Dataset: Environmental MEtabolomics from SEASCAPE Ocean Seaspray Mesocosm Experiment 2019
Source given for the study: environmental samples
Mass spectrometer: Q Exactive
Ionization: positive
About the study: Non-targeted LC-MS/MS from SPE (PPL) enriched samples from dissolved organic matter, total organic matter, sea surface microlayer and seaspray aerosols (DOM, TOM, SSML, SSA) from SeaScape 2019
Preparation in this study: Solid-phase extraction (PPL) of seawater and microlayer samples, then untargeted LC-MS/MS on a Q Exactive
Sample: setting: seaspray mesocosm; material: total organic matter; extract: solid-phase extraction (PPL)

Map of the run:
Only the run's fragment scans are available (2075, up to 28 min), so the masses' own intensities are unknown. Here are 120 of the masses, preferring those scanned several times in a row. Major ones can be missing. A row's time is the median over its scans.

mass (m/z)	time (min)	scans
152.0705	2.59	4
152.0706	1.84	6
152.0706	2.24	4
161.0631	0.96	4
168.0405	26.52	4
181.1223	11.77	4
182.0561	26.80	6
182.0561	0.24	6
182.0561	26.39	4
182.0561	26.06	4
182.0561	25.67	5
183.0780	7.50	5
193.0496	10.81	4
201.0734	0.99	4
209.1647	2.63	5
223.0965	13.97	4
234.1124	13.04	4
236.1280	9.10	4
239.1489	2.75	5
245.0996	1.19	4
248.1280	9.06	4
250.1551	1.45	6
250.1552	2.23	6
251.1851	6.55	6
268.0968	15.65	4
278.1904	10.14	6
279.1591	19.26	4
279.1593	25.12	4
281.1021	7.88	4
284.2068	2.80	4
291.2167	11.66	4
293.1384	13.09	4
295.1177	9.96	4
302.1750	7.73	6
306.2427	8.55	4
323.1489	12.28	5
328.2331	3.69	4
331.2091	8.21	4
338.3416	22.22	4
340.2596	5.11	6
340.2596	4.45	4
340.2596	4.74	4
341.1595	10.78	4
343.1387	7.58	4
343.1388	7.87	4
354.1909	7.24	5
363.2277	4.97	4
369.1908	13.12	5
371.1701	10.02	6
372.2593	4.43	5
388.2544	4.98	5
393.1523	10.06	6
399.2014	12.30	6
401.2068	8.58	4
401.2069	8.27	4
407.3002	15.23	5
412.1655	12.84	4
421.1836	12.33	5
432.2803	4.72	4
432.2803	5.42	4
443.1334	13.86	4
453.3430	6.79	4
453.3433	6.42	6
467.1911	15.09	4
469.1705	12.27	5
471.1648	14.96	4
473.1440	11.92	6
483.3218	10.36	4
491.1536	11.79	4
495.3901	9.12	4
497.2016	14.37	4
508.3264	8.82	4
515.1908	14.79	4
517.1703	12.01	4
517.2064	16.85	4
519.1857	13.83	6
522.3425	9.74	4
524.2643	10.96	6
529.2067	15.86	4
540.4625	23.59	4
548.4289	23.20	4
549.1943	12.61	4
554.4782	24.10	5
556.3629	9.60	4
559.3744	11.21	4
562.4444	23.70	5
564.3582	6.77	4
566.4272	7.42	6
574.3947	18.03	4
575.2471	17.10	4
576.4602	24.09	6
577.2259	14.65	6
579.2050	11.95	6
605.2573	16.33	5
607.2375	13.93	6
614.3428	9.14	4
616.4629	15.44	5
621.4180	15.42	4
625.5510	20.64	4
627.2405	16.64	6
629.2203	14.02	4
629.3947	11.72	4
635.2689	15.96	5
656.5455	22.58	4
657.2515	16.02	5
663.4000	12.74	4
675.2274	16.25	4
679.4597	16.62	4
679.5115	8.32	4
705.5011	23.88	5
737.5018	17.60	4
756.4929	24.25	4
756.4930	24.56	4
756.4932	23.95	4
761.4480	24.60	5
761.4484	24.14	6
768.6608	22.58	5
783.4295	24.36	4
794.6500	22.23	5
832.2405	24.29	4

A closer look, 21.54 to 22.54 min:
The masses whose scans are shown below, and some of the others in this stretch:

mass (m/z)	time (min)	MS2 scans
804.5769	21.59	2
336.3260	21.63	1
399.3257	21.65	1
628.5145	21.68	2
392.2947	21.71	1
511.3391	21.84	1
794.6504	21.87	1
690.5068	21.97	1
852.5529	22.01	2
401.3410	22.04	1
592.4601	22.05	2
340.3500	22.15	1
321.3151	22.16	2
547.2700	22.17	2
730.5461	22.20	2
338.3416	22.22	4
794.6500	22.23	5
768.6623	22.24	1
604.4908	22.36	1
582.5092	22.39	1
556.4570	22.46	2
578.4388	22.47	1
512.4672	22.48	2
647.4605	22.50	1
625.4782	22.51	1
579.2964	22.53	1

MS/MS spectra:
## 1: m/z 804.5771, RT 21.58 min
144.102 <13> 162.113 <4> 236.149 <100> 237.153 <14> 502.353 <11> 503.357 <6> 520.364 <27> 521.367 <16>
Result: Level 3: DGTS 40:10 | C50H77NO7 | [M+H]+. Only the total of carbons and double bonds is known.
Peak assignments:
144.102 C7H14NO2+
162.113 C7H16NO3+
236.149 C10H22NO5+
502.353 C30H48NO5+
520.364 C30H50NO6+

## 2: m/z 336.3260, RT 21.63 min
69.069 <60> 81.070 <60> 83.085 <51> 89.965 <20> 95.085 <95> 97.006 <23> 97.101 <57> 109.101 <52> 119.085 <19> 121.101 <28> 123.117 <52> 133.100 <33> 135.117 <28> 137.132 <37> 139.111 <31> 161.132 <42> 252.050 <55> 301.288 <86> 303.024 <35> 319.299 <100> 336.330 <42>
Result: Ion formula C22H42NO+; adduct and structure open.
Peak assignments:
69.069 C5H9+
81.070 C6H9+
83.085 C6H11+
95.085 C7H11+
97.101 C7H13+
109.101 C8H13+
119.085 C9H11+
121.101 C9H13+
123.117 C9H15+
133.100 C10H13+
135.117 C10H15+
137.132 C10H17+
139.111 C9H15O+
161.132 C12H17+
301.288 C22H37+ (loss of H2O + NH3)
319.299 C22H39O+ (loss of NH3)
336.330 C22H42NO+ (precursor)

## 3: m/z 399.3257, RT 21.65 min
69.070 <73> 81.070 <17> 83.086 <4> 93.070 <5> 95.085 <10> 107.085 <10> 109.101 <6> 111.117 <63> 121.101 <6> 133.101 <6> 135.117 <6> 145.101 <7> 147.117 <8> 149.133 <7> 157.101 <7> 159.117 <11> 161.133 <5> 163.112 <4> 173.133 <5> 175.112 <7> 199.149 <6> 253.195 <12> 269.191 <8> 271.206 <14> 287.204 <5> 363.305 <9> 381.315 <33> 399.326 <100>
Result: Ion formula C27H43O2+; adduct and structure open. Class: Steroids and steroid derivatives.
Peak assignments:
69.070 C5H9+
81.070 C6H9+
83.086 C6H11+
93.070 C7H9+
95.085 C7H11+
107.085 C8H11+
109.101 C8H13+
111.117 C8H15+
121.101 C9H13+
133.101 C10H13+
135.117 C10H15+
145.101 C11H13+
147.117 C11H15+
149.133 C11H17+
157.101 C12H13+
159.117 C12H15+
161.133 C12H17+
163.112 C11H15O+
173.133 C13H17+
175.112 C12H15O+
199.149 C15H19+
253.195 C19H25+
269.191 C19H25O+
271.206 C19H27O+
363.305 C27H39+ (loss of 2 H2O)
381.315 C27H41O+ (loss of H2O)
399.326 C27H43O2+ (precursor)
Candidates for C27H46O4 [M+H-2H2O]+, with the chance of each:
CC(CCCC(C)(C)O)C1CCC2C3CC(=O)C4(O)CC(O)CCC4(C)C3CCC12C: 0.06
CC(CCCC(C)(C)O)C1CCC2C3CC(=O)C4C(O)C(O)CCC4(C)C3CCC12C: 0.05
other: 0.89

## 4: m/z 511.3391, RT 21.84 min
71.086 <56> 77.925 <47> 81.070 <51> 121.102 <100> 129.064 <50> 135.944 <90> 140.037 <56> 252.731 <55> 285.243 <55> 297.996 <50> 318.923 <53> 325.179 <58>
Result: Ion formula probably C30H48NaO5+. This ion alone may not settle the call.

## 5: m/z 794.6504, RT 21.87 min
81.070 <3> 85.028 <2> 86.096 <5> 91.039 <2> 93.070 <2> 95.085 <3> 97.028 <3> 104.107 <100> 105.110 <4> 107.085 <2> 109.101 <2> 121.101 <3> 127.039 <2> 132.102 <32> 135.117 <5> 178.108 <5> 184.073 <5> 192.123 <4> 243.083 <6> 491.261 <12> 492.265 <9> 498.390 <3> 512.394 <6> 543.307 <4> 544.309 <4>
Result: Ion C47H88NO8+, likely [M+H]+ of C47H87NO8; structure open.
Peak assignments:
86.096 C5H12N+
104.107 C5H14NO+
132.102 C6H14NO2+
135.117 C10H15+
178.108 C7H16NO4+
512.394 C29H54NO6+

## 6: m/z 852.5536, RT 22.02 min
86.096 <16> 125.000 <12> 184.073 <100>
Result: Lipid: PC 42:11 (C50H78NO8P, [M+H]+). Only the total of carbons and double bonds is known.
Peak assignments:
86.096 C5H12N+
125.000 C2H6O4P+
184.073 C5H15NO4P+

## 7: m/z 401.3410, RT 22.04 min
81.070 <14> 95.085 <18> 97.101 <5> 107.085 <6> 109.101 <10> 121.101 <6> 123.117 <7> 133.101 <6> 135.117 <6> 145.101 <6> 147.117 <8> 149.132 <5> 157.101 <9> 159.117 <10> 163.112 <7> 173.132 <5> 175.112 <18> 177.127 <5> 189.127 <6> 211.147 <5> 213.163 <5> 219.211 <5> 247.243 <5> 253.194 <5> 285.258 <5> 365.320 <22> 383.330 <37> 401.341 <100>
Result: Ion C27H45O2+, likely [M+H]+ of C27H44O2; structure open. Class: Steroids and steroid derivatives.
Peak assignments:
81.070 C6H9+
95.085 C7H11+
97.101 C7H13+
107.085 C8H11+
109.101 C8H13+
121.101 C9H13+
123.117 C9H15+
133.101 C10H13+
135.117 C10H15+
145.101 C11H13+
147.117 C11H15+
149.132 C11H17+
157.101 C12H13+
159.117 C12H15+
163.112 C11H15O+
173.132 C13H17+
175.112 C12H15O+
177.127 C12H17O+
189.127 C13H17O+
211.147 C16H19+
213.163 C16H21+
219.211 C16H27+
247.243 C18H31+
285.258 C21H33+
365.320 C27H41+ (loss of 2 H2O)
383.330 C27H43O+ (loss of H2O)
401.341 C27H45O2+ (precursor)
Candidates for C27H44O2 [M+H]+, with the chance of each:
CC(C)CCCC(C)C1CCC2C3CC(O)C4=CC(=O)CCC4(C)C3CCC12C: 0.15
CC(C)CCCC(C)C1CCC2C3CCC45OC4C(=O)CCC5(C)C3CCC12C: 0.08
CC(C)CCCC(C)C1CCC2C3C(O)CC4=CCC(=O)CC4(C)C3CCC12C: 0.07
other: 0.70

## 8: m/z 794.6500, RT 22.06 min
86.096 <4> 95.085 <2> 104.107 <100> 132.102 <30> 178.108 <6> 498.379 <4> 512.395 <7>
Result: Ion formula probably C47H88NO8+.
Peak assignments:
104.107 C5H14NO+
132.102 C6H14NO2+
178.108 C7H16NO4+
512.395 C29H54NO6+

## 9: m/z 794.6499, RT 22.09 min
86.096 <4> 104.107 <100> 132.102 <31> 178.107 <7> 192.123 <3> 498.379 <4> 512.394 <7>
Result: Ion formula probably C47H88NO8+.
Peak assignments:
104.107 C5H14NO+
132.102 C6H14NO2+
178.107 C7H16NO4+
512.394 C29H54NO6+

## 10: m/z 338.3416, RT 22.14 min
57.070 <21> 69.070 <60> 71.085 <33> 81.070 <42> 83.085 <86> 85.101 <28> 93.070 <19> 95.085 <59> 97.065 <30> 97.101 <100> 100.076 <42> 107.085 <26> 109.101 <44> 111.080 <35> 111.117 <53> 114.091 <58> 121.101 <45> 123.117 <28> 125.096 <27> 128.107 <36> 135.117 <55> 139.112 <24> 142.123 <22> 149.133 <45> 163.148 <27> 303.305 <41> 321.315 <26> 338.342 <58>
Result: Ion C22H44NO+, likely [M+H]+ of C22H43NO; structure open. Class: Fatty Acyls.
Peak assignments:
57.070 C4H9+
69.070 C5H9+
71.085 C5H11+
81.070 C6H9+
83.085 C6H11+
85.101 C6H13+
93.070 C7H9+
95.085 C7H11+
97.065 C6H9O+
97.101 C7H13+
100.076 C5H10NO+
107.085 C8H11+
109.101 C8H13+
111.080 C7H11O+
111.117 C8H15+
114.091 C6H12NO+
121.101 C9H13+
123.117 C9H15+
125.096 C8H13O+
128.107 C7H14NO+
135.117 C10H15+
139.112 C9H15O+
142.123 C8H16NO+
149.133 C11H17+
163.148 C12H19+
303.305 C22H39+ (loss of H2O + NH3)
321.315 C22H41O+ (loss of NH3)
338.342 C22H44NO+ (precursor)

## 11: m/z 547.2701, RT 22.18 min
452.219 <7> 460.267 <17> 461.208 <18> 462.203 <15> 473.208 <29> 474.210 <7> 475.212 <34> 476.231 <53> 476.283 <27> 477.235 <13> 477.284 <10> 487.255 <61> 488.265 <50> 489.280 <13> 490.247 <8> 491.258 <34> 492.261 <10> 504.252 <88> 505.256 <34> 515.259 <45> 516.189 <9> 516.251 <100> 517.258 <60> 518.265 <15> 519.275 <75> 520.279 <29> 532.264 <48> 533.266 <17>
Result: Ion formula probably C34H35N4O3+.

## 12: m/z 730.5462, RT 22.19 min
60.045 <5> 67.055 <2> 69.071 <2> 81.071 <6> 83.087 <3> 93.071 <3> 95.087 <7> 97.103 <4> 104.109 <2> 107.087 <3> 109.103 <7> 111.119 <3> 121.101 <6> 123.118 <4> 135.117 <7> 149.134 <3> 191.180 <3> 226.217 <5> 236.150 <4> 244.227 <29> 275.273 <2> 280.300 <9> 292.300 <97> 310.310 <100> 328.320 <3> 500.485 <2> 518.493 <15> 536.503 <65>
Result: Ion C40H76NO10+, likely [M+H]+ of C40H75NO10; structure open.
Peak assignments:
60.045 C2H6NO+
121.101 C9H13+
135.117 C10H15+
226.217 C14H28NO+
244.227 C14H30NO2+
280.300 C19H38N+
292.300 C20H38N+
310.310 C20H40NO+
518.493 C34H64NO2+
536.503 C34H66NO3+
Candidates for C40H75NO10 [M+H]+, with the chance of each:
CCCCCCC=CCCCCCCCCCC(O)C(COC1OC(C(=O)O)C(O)C(O)C1O)NC(=O)C(O)CCCCCCCCCCCC: 0.45
other: 0.55

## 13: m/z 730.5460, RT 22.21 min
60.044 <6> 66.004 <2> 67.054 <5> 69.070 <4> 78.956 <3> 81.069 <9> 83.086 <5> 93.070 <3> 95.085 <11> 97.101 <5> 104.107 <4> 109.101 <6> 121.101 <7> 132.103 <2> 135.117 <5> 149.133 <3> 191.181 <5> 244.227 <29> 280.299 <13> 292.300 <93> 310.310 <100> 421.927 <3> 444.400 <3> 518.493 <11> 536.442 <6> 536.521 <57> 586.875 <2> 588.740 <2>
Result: Tentatively CCCCCCC=CCCCCCCCCCC(O)C(COC1OC(C(=O)O)C(O)C(O)C1O)NC(=O)C(O)CCCCCCCCCCCC or a related isomer (C40H75NO10, [M+H]+).
Peak assignments:
60.044 C2H6NO+
67.054 C5H7+
69.070 C5H9+
81.069 C6H9+
83.086 C6H11+
95.085 C7H11+
97.101 C7H13+
104.107 C5H14NO+
109.101 C8H13+
121.101 C9H13+
135.117 C10H15+
244.227 C14H30NO2+
280.299 C19H38N+
292.300 C20H38N+
310.310 C20H40NO+
518.493 C34H64NO2+
Candidates for C40H75NO10 [M+H]+, with the chance of each:
CCCCCCC=CCCCCCCCCCC(O)C(COC1OC(C(=O)O)C(O)C(O)C1O)NC(=O)C(O)CCCCCCCCCCCC: 0.29
other: 0.71

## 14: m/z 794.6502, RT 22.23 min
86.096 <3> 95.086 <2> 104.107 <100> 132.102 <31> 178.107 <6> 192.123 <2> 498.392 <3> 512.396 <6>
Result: Ion formula probably C47H88NO8+.
Peak assignments:
104.107 C5H14NO+
132.102 C6H14NO2+
178.107 C7H16NO4+

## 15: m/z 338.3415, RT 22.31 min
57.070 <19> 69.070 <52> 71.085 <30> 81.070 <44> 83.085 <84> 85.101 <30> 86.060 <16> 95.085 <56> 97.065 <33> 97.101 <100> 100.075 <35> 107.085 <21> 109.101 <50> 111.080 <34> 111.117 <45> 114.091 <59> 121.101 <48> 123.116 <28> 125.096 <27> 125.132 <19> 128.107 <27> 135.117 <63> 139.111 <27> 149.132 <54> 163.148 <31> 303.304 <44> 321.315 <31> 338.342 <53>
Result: Ion C22H44NO+, likely [M+H]+ of C22H43NO; structure open. Class: Fatty Acyls.
Peak assignments:
57.070 C4H9+
69.070 C5H9+
71.085 C5H11+
81.070 C6H9+
83.085 C6H11+
85.101 C6H13+
86.060 C4H8NO+
95.085 C7H11+
97.065 C6H9O+
97.101 C7H13+
100.075 C5H10NO+
107.085 C8H11+
109.101 C8H13+
111.080 C7H11O+
111.117 C8H15+
114.091 C6H12NO+
121.101 C9H13+
123.116 C9H15+
125.096 C8H13O+
125.132 C9H17+
128.107 C7H14NO+
135.117 C10H15+
139.111 C9H15O+
149.132 C11H17+
163.148 C12H19+
303.304 C22H39+ (loss of H2O + NH3)
321.315 C22H41O+ (loss of NH3)
338.342 C22H44NO+ (precursor)

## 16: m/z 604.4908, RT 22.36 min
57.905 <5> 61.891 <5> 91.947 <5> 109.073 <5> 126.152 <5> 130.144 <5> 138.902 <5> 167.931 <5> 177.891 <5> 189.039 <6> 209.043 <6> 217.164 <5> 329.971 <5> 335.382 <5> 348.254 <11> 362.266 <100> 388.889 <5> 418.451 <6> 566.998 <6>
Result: Ion C35H67NNaO5+, likely [M+Na]+ of C35H67NO5; structure open. Class: Carboxylic acids and derivatives. This ion alone may not settle the call.
Peak assignments:
209.043 C8H10NaO5+
362.266 C20H37NNaO3+

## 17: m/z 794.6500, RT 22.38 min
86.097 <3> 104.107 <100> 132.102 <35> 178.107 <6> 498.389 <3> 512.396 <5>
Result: Ion formula probably C47H88NO8+.
Peak assignments:
104.107 C5H14NO+
132.102 C6H14NO2+
178.107 C7H16NO4+

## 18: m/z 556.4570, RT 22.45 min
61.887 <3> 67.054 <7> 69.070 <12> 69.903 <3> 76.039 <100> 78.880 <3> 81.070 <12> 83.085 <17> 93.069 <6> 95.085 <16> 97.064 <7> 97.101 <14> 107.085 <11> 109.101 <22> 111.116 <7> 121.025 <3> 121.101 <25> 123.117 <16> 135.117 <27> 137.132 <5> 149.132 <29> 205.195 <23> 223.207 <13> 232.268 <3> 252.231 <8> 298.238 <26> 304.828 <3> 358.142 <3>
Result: Ion formula C32H62NO6+; adduct and structure open. Class: Carboxylic acids and derivatives.
Peak assignments:
67.054 C5H7+
69.070 C5H9+
76.039 C2H6NO2+
81.070 C6H9+
83.085 C6H11+
93.069 C7H9+
95.085 C7H11+
97.064 C6H9O+
97.101 C7H13+
107.085 C8H11+
109.101 C8H13+
111.116 C8H15+
121.101 C9H13+
123.117 C9H15+
135.117 C10H15+
137.132 C10H17+
149.132 C11H17+
205.195 C15H25+
252.231 C16H30NO+
298.238 C17H32NO3+

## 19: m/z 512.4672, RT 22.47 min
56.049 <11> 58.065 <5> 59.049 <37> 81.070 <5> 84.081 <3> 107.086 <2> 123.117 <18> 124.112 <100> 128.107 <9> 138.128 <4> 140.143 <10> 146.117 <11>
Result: Ion formula probably C31H62NO4+.
Peak assignments:
56.049 C3H6N+
58.065 C3H8N+
59.049 C3H7O+
81.070 C6H9+
123.117 C9H15+
124.112 C8H14N+
128.107 C7H14NO+
140.143 C9H18N+
146.117 C7H16NO2+

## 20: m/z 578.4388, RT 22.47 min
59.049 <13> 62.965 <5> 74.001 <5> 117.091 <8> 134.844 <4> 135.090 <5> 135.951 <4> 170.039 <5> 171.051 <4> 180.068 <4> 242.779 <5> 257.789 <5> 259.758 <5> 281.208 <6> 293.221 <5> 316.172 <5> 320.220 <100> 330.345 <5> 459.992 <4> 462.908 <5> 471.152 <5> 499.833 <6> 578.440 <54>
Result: Ion C32H61NNaO6+, likely [M+Na]+ of C32H61NO6; structure open. Class: Carboxylic acids and derivatives. This ion alone may not settle the call.
Peak assignments:
59.049 C3H7O+
117.091 C6H13O2+
281.208 C15H30NaO3+
320.220 C17H31NNaO3+
578.440 C32H61NNaO6+ (precursor)

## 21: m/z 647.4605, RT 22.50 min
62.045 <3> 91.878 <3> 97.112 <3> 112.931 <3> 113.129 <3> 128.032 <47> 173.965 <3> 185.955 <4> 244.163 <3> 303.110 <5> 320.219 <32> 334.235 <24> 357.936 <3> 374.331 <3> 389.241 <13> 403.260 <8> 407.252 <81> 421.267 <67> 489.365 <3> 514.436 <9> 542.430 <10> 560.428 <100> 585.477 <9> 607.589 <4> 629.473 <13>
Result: Ion C35H64N2NaO7+, likely [M+Na]+ of C35H64N2O7; structure open. Class: Carboxylic acids and derivatives.
Peak assignments:
128.032 C3H7NNaO3+
320.219 C17H31NNaO3+
334.235 C18H33NNaO3+
389.241 C20H34N2NaO4+
407.252 C20H36N2NaO5+
421.267 C21H38N2NaO5+
560.428 C32H59NNaO5+ (loss of C3H5NO2)
Candidates for C35H64N2O7 [M+Na]+, with the chance of each:
CCCCC=CCCCCCCCC(=O)OC(CCCCCCCC)CCCCCCC(=O)NCC(=O)NC(CO)C(=O)O: 0.22
CC(C)CCCCCCCC=CCCC(=O)OC(CCCCCCCCCC(C)C)CC(=O)NCC(=O)NC(CO)C(=O)O (in silico): 0.09
CCCCCC=CCCCCCCCC(=O)OC(CCCCCCC)CCCCCCC(=O)NCC(=O)NC(CO)C(=O)O: 0.05
other: 0.64

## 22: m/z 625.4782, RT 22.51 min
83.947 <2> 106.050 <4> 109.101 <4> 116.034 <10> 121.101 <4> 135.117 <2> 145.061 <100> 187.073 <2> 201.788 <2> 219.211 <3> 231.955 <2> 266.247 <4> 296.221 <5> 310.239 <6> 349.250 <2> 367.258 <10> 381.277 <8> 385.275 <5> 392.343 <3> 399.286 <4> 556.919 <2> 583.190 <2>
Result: Elutes with scan 21, and the two masses fit one molecule, C35H64N2O7, as [M+Na]+ there and [M+H]+ here. The ion is then C35H65N2O7+.
Peak assignments:
116.034 C4H6NO3+
145.061 C5H9N2O3+
296.221 C17H30NO3+
367.258 C20H35N2O4+
399.286 C21H39N2O5+

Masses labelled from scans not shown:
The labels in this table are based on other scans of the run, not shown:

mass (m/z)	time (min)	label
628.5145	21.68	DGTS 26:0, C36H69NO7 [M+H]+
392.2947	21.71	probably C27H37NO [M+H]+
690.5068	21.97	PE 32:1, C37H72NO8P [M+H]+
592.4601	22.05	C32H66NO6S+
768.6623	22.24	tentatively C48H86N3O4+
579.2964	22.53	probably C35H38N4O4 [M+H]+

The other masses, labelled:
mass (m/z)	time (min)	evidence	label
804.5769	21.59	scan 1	DGTS 40:10, C50H77NO7 [M+H]+
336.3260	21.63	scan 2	C22H42NO+
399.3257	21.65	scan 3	C27H43O2+
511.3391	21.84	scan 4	tentatively C30H48NaO5+
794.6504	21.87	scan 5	probably C47H87NO8 [M+H]+
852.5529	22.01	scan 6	PC 42:11, C50H78NO8P [M+H]+
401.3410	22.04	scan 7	probably C27H44O2 [M+H]+
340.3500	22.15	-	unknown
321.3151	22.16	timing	probably [M+H-NH3]+ of the molecule that gives 338.3416 (C22H43NO)
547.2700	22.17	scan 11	tentatively C34H35N4O3+
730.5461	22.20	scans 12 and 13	tentatively CCCCCCC=CCCCCCCCCCC(O)C(COC1OC(C(=O)O)C(O)C(O)C1O)NC(=O)C(O)CCCCCCCCCCCC or an isomer, C40H75NO10 [M+H]+
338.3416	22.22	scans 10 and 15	probably C22H43NO [M+H]+
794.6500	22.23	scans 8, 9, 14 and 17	tentatively C47H88NO8+
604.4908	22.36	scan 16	probably C35H67NO5 [M+Na]+
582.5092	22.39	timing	probably [M+H]+ of the molecule that gives 604.4908 (C35H67NO5)
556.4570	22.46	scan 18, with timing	probably [M+H]+ of the molecule that gives 578.4388 (C32H61NO6)
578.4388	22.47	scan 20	probably C32H61NO6 [M+Na]+
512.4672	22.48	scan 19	tentatively C31H62NO4+
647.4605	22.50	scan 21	probably C35H64N2O7 [M+Na]+
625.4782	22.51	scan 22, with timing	probably [M+H]+ of the molecule that gives 647.4605 (C35H64N2O7)

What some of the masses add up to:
- At 22.22 min, 2 masses probably come from one molecule, C22H43NO: 338.3416 [M+H]+ and 321.3151 [M+H-NH3]+.
- At 22.36 min, 2 masses probably come from one molecule, C35H67NO5: 604.4908 [M+Na]+ and 582.5092 [M+H]+.
- At 22.47 min, 2 masses probably come from one molecule, C32H61NO6: 578.4388 [M+Na]+ and 556.4570 [M+H]+.
- At 22.50 min, 2 masses probably come from one molecule, C35H64N2O7: 647.4605 [M+Na]+ and 625.4782 [M+H]+.